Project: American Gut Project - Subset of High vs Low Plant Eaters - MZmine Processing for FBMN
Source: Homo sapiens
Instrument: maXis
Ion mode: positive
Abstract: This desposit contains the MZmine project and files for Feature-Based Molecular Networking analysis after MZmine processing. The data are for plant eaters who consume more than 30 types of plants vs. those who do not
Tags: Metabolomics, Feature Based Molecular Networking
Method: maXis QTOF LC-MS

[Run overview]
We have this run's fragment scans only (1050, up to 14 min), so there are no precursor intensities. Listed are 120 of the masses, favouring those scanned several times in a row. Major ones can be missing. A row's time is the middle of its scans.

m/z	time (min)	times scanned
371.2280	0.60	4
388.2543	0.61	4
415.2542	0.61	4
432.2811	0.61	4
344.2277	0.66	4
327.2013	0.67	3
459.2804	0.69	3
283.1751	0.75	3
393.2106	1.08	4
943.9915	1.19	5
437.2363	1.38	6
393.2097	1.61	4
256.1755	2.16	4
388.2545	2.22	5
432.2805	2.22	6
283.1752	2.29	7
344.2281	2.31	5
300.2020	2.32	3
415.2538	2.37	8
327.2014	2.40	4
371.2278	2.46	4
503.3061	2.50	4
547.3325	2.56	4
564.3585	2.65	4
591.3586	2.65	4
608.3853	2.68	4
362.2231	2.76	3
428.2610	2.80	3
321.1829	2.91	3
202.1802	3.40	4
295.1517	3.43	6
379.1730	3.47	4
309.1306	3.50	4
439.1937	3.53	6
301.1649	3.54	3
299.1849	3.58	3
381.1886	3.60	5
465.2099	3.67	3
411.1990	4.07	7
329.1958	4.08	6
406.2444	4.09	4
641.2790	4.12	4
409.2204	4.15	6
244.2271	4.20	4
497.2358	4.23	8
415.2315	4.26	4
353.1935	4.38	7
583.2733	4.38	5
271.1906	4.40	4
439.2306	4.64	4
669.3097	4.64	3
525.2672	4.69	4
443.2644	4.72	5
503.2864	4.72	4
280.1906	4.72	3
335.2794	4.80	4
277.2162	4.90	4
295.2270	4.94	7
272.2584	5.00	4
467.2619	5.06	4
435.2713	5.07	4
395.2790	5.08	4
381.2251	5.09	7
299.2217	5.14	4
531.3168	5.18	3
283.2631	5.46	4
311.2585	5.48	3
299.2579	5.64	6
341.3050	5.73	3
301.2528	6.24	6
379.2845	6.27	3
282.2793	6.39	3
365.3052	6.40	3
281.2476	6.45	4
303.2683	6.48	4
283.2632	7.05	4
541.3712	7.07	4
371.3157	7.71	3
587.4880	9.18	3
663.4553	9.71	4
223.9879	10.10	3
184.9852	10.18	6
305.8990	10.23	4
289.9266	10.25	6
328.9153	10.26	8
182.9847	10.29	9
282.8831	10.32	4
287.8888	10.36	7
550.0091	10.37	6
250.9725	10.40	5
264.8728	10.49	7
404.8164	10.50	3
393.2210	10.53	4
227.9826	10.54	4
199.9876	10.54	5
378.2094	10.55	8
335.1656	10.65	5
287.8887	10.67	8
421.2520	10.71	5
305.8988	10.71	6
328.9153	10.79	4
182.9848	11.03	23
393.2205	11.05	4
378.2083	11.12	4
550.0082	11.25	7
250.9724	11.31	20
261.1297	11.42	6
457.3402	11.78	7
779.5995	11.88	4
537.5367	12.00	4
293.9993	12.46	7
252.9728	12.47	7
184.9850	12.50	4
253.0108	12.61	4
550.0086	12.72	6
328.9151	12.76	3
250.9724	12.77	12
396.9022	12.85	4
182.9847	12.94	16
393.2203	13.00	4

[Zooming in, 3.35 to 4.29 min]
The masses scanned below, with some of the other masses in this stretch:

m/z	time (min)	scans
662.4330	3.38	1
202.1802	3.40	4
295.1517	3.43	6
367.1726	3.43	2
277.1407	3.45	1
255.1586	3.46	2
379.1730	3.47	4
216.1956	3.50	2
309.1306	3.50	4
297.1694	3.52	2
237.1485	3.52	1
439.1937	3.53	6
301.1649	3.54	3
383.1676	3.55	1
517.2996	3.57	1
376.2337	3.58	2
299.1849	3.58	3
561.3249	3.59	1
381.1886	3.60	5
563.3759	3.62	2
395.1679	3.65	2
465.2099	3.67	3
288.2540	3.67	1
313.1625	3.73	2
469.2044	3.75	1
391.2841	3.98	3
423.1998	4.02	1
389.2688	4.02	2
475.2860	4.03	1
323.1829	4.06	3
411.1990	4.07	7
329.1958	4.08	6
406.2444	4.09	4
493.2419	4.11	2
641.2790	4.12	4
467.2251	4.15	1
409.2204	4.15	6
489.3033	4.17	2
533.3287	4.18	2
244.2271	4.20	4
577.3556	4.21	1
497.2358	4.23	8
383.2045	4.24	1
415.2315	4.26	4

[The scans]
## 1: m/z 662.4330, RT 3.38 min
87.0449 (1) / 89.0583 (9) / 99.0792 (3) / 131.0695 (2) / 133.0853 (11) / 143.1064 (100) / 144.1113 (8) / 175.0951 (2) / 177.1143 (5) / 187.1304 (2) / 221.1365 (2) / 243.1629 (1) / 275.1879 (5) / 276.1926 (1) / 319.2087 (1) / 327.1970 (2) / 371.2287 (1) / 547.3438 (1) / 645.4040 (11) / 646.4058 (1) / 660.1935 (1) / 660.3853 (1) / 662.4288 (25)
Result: Likely CCCCCC(=O)OCCOCCOCCOCCOCCOCCOCCOCCOCCOCCOCCOCCO (C30H60O14, [M+NH4]+).
Ranked candidates for C30H60O14 [M+NH4]+:
  CCCCCC(=O)OCCOCCOCCOCCOCCOCCOCCOCCOCCOCCOCCOCCO, p=0.73
  not listed, p=0.27
Peaks:
  133.0853 C6H13O3+ (*CCOCCOCCO)
  143.1064 C8H15O2+ (*CCOC(=O)CCCCC)
  645.4040 C30H61O14+ (NH3 lost)
  662.4288 C30H64NO14+ (precursor)

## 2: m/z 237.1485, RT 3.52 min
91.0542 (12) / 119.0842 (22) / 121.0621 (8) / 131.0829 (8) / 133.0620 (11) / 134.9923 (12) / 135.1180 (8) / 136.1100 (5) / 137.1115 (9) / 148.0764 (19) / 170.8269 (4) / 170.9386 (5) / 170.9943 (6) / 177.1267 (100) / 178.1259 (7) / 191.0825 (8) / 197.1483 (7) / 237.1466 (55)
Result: Ion formula C14H21O3+; adduct and structure open.
Peaks:
  91.0542 C7H7+
  119.0842 C9H11+
  177.1267 C12H17O+ (C2H4O2 lost)
  237.1466 C14H21O3+ (precursor)

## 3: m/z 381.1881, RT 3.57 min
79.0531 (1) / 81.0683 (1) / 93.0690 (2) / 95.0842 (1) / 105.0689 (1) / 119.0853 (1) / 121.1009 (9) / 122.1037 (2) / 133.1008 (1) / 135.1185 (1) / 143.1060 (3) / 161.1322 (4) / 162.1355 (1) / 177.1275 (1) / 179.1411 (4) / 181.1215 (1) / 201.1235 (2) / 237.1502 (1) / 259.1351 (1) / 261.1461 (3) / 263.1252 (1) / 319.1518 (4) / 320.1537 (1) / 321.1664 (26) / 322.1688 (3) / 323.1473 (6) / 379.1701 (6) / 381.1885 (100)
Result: C18H30NaO7+; most likely C18H30O7 as [M+Na]+. No structure assigned.
Ranked candidates for C18H30O7 [M+Na]+:
  2-[6-(2,4-diacetyloxybutyl)-3-methyloxan-2-yl]ethyl acetate, CC(=O)OCCC(CC1CCC(C)C(CCOC(C)=O)O1)OC(C)=O, p=0.16
  not listed, p=0.84
Peaks:
  79.0531 C6H7+
  93.0690 C7H9+
  121.1009 C9H13+
  133.1008 C10H13+
  143.1060 C8H15O2+
  161.1322 C12H17+
  201.1235 C12H18NaO+
  321.1664 C16H26NaO5+ (C2H4O2 lost)
  381.1885 C18H30NaO7+ (precursor)

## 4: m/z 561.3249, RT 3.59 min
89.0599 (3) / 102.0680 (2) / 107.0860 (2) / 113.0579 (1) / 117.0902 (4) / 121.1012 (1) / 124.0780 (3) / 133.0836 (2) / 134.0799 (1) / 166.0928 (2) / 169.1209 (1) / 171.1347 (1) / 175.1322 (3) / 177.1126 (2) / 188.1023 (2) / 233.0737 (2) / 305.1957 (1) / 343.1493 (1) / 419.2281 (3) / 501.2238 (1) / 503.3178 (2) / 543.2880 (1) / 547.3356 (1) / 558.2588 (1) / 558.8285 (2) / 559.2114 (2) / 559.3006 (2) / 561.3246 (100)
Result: Small ions: 121.1012 C9H13+, 117.0902 C6H13O2+.

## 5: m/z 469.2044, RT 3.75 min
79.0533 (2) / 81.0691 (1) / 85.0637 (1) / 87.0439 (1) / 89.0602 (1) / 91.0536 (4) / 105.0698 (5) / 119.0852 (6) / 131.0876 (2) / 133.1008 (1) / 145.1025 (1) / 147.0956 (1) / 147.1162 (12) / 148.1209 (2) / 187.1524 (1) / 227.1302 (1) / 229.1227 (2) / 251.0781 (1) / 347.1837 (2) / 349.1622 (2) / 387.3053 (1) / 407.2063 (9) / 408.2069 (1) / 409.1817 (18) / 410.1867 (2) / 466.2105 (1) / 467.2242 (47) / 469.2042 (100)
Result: Precursor loses C2H4O2 to 409.1817. Small ions: 147.1162 C11H15+, 119.0852 C9H11+, 105.0698 C8H9+, 91.0536 C7H7+.

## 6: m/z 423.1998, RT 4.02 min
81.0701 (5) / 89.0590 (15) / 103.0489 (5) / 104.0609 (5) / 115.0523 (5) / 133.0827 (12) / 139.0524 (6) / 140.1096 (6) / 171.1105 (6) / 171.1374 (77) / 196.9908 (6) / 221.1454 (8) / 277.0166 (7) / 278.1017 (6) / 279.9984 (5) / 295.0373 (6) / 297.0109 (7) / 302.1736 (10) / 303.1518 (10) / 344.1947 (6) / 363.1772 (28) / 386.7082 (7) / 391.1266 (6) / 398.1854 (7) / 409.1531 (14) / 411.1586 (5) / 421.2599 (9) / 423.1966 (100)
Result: Precursor loses C2H4O2 to 363.1772. Small ions: 171.1374 C10H19O2+, 89.0590 C4H9O2+. Often a marker: 89.0590 (polyethylene glycol unit); isomers are possible.

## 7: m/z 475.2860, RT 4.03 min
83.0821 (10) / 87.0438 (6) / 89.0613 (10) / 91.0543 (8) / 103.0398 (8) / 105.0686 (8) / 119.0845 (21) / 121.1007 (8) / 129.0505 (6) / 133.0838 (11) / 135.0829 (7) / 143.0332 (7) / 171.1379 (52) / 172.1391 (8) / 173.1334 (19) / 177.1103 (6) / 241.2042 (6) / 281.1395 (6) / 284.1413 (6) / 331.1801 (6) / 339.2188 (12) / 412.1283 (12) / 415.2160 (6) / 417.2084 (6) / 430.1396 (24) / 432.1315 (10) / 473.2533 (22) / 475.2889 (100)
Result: Small ions: 143.0332 C6H7O4+, 121.1007 C9H13+, 119.0845 C9H11+, 91.0543 C7H7+, 87.0438 C4H7O2+.

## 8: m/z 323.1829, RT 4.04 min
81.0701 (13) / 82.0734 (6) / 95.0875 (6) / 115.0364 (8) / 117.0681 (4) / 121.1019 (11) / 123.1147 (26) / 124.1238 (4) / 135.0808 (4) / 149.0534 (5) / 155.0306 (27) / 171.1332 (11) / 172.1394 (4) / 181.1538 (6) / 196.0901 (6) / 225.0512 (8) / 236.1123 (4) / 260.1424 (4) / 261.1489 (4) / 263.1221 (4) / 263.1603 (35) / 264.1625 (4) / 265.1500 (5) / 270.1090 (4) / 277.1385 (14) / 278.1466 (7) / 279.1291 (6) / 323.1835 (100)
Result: Ion formula probably C16H28NaO5+.

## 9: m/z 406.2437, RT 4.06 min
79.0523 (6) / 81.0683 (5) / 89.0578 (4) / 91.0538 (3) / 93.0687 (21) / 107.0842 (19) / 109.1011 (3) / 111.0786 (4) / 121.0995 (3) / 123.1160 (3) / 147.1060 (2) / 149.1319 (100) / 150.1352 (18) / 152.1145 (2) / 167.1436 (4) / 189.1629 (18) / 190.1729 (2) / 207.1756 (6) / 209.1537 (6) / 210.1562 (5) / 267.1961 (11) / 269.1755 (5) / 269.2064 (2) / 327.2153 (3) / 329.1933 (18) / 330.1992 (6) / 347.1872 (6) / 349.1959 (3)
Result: C19H36NO8+; most likely C19H32O8 as [M+NH4]+. No structure assigned. Class: Carboxylic acids and derivatives. This ion alone may not settle the call.
Peaks:
  93.0687 C7H9+
  107.0842 C8H11+
  149.1319 C11H17+
  189.1629 C14H21+
  209.1537 C13H21O2+

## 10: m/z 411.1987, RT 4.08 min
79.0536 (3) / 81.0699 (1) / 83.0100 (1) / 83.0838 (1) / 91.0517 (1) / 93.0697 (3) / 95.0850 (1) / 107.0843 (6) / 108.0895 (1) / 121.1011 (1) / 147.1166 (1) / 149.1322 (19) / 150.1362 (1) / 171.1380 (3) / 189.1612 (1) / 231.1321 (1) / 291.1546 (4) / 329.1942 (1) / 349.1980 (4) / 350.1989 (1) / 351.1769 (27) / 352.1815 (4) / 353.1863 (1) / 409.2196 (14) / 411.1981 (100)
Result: Comes out with scan 9, and the two masses fit one molecule, C19H32O8, as [M+NH4]+ there and [M+Na]+ here. That would make the ion C19H32NaO8+.
Peaks:
  79.0536 C6H7+
  93.0697 C7H9+
  107.0843 C8H11+
  121.1011 C9H13+
  149.1322 C11H17+
  171.1380 C10H19O2+
  291.1546 C15H24NaO4+
  349.1980 C18H30NaO5+ (CH2O3 lost)
  351.1769 C17H28NaO6+ (C2H4O2 lost)
  411.1981 C19H32NaO8+ (precursor)

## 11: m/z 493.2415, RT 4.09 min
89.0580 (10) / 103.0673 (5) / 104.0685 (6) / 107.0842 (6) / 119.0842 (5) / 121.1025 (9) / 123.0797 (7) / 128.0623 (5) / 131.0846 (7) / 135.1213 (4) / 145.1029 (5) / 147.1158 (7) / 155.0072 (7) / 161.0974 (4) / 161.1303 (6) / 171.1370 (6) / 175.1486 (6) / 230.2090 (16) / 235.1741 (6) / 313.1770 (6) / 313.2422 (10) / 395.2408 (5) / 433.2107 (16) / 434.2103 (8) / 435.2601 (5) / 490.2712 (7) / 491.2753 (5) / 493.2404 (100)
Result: Precursor loses C6H12O6 to 313.1770. Small ions: 171.1370 C10H19O2+, 147.1158 C11H15+, 131.0846 C10H11+, 123.0797 C8H11O+.

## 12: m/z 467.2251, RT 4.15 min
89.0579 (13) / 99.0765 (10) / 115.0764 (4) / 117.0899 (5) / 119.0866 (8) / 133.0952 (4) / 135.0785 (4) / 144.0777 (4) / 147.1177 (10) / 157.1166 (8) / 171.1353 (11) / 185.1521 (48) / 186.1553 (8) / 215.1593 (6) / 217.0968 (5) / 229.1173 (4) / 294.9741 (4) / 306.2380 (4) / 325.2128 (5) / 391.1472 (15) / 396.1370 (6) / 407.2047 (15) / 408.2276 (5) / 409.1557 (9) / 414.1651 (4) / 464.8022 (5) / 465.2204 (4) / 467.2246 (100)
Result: Unassigned.

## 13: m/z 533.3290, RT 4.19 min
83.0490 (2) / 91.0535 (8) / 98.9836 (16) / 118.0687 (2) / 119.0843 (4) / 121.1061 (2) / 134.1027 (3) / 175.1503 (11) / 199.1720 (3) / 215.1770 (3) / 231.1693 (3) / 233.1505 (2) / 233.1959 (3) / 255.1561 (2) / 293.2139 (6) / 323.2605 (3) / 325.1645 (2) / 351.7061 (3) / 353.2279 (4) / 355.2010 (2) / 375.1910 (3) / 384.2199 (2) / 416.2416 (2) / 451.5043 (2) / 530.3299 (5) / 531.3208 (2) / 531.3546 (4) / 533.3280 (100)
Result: Small ions: 91.0535 C7H7+, 83.0490 C5H7O+. Often a marker: 91.0535 (benzyl or tropylium); isomers are possible.

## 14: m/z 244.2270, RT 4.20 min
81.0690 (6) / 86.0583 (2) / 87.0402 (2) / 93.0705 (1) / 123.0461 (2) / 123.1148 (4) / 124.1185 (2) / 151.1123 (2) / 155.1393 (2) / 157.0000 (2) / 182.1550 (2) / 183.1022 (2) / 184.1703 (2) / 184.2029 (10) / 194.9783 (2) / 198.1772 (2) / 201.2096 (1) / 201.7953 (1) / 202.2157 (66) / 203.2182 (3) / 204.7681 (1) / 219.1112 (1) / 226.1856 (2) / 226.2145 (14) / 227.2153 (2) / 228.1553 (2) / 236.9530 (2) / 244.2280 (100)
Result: Precursor loses H2O to 226.2145, C2H2O to 202.2157. Ranked ion formulas (unconfirmed): C14H30NO2+ 0.21.

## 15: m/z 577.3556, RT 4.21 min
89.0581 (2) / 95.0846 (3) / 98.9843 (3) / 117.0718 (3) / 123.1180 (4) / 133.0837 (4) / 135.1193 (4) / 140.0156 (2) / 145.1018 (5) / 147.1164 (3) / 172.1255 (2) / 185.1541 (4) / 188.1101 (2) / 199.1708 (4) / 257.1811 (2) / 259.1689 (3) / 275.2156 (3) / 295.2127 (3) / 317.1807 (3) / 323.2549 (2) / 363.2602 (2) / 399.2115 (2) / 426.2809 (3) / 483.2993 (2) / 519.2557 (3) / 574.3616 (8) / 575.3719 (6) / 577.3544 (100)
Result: Small ions: 147.1164 C11H15+.

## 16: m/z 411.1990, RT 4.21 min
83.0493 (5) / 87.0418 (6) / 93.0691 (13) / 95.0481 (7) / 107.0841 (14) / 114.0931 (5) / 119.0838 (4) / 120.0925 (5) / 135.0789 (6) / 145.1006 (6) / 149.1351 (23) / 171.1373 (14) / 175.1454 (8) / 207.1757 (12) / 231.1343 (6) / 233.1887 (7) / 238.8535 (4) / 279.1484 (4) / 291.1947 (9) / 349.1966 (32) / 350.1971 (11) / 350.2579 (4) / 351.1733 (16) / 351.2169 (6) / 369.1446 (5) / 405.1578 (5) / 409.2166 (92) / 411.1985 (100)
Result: Elutes with scan 9, and the two masses fit one molecule, C19H32O8, as [M+NH4]+ there and [M+Na]+ here. That would make the ion C19H32NaO8+.

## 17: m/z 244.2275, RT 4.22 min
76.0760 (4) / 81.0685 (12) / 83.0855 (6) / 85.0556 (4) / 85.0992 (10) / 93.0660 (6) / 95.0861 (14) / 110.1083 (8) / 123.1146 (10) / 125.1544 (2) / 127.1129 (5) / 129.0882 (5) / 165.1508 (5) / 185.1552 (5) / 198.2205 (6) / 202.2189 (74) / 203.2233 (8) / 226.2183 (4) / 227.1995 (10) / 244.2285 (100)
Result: Precursor loses NH3 to 227.1995. Small ions: 83.0855 C6H11+.

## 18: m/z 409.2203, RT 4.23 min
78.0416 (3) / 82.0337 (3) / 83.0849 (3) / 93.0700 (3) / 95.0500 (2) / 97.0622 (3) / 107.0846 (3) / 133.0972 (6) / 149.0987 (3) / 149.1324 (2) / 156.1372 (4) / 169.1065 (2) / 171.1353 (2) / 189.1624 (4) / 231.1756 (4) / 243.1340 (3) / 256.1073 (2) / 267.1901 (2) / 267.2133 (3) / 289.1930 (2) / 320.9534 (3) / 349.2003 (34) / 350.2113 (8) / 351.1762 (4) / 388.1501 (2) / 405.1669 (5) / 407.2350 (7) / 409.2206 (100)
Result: Small ions: 156.1372 C9H18NO+, 107.0846 C8H11+, 83.0849 C6H11+.

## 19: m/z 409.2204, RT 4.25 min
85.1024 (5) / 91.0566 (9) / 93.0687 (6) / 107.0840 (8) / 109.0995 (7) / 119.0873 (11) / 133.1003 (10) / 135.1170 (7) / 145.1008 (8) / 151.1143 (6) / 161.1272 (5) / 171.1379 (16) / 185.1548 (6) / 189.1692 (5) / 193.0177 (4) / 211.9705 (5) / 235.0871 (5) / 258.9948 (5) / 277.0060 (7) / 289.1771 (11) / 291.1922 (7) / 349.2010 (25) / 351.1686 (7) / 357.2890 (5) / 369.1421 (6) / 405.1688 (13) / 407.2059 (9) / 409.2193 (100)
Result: Ion formula probably C20H34NaO7+. A better scan would help confirm this.

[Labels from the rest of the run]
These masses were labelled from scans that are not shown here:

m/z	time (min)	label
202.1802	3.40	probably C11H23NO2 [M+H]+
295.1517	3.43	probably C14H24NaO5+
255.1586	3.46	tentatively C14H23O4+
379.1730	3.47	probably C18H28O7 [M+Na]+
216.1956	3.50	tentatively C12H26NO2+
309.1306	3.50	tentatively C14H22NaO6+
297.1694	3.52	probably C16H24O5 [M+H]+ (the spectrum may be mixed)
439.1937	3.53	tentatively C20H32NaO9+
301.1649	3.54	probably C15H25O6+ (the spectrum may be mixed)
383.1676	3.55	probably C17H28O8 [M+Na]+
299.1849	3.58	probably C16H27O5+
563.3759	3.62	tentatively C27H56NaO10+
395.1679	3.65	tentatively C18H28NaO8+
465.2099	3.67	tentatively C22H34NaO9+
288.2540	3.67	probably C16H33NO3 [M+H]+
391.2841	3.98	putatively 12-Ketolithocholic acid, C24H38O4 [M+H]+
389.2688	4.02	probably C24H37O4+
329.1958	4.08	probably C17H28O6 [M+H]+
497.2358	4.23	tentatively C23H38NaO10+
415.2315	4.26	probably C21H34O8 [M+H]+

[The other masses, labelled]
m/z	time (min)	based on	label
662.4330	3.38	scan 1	likely CCCCCC(=O)OCCOCCOCCOCCOCCOCCOCCOCCOCCOCCOCCOCCO, C30H60O14 [M+NH4]+, usually a lab contaminant
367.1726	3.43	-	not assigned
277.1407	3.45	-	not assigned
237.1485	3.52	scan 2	C14H21O3+
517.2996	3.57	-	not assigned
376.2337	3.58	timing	probably [M+NH4]+ of the molecule that gives 381.1886 (C18H30O7)
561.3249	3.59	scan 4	not assigned
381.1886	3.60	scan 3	probably C18H30O7 [M+Na]+
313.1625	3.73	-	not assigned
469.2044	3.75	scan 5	not assigned
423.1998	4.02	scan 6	not assigned
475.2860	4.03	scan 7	not assigned
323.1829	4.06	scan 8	tentatively C16H28NaO5+
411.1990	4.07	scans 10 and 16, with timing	probably [M+Na]+ of the molecule that gives 406.2444 (C19H32O8)
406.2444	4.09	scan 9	probably C19H32O8 [M+NH4]+
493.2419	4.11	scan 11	not assigned
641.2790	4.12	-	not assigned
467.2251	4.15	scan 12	not assigned
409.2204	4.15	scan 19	tentatively C20H34NaO7+
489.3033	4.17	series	likely a PEG-type polymer or detergent, one of a series 44.026 Da apart in neutral mass
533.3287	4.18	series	likely a PEG-type polymer or detergent, one of a series 44.026 Da apart in neutral mass
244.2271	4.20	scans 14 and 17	not assigned
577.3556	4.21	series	likely a PEG-type polymer or detergent, one of a series 44.026 Da apart in neutral mass
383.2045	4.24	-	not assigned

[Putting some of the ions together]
- At 3.60 min, 2 masses probably come from one molecule, C18H30O7: 381.1886 [M+Na]+ and 376.2337 [M+NH4]+.
- At 4.09 min, 2 masses probably come from one molecule, C19H32O8: 406.2444 [M+NH4]+ and 411.1990 [M+Na]+.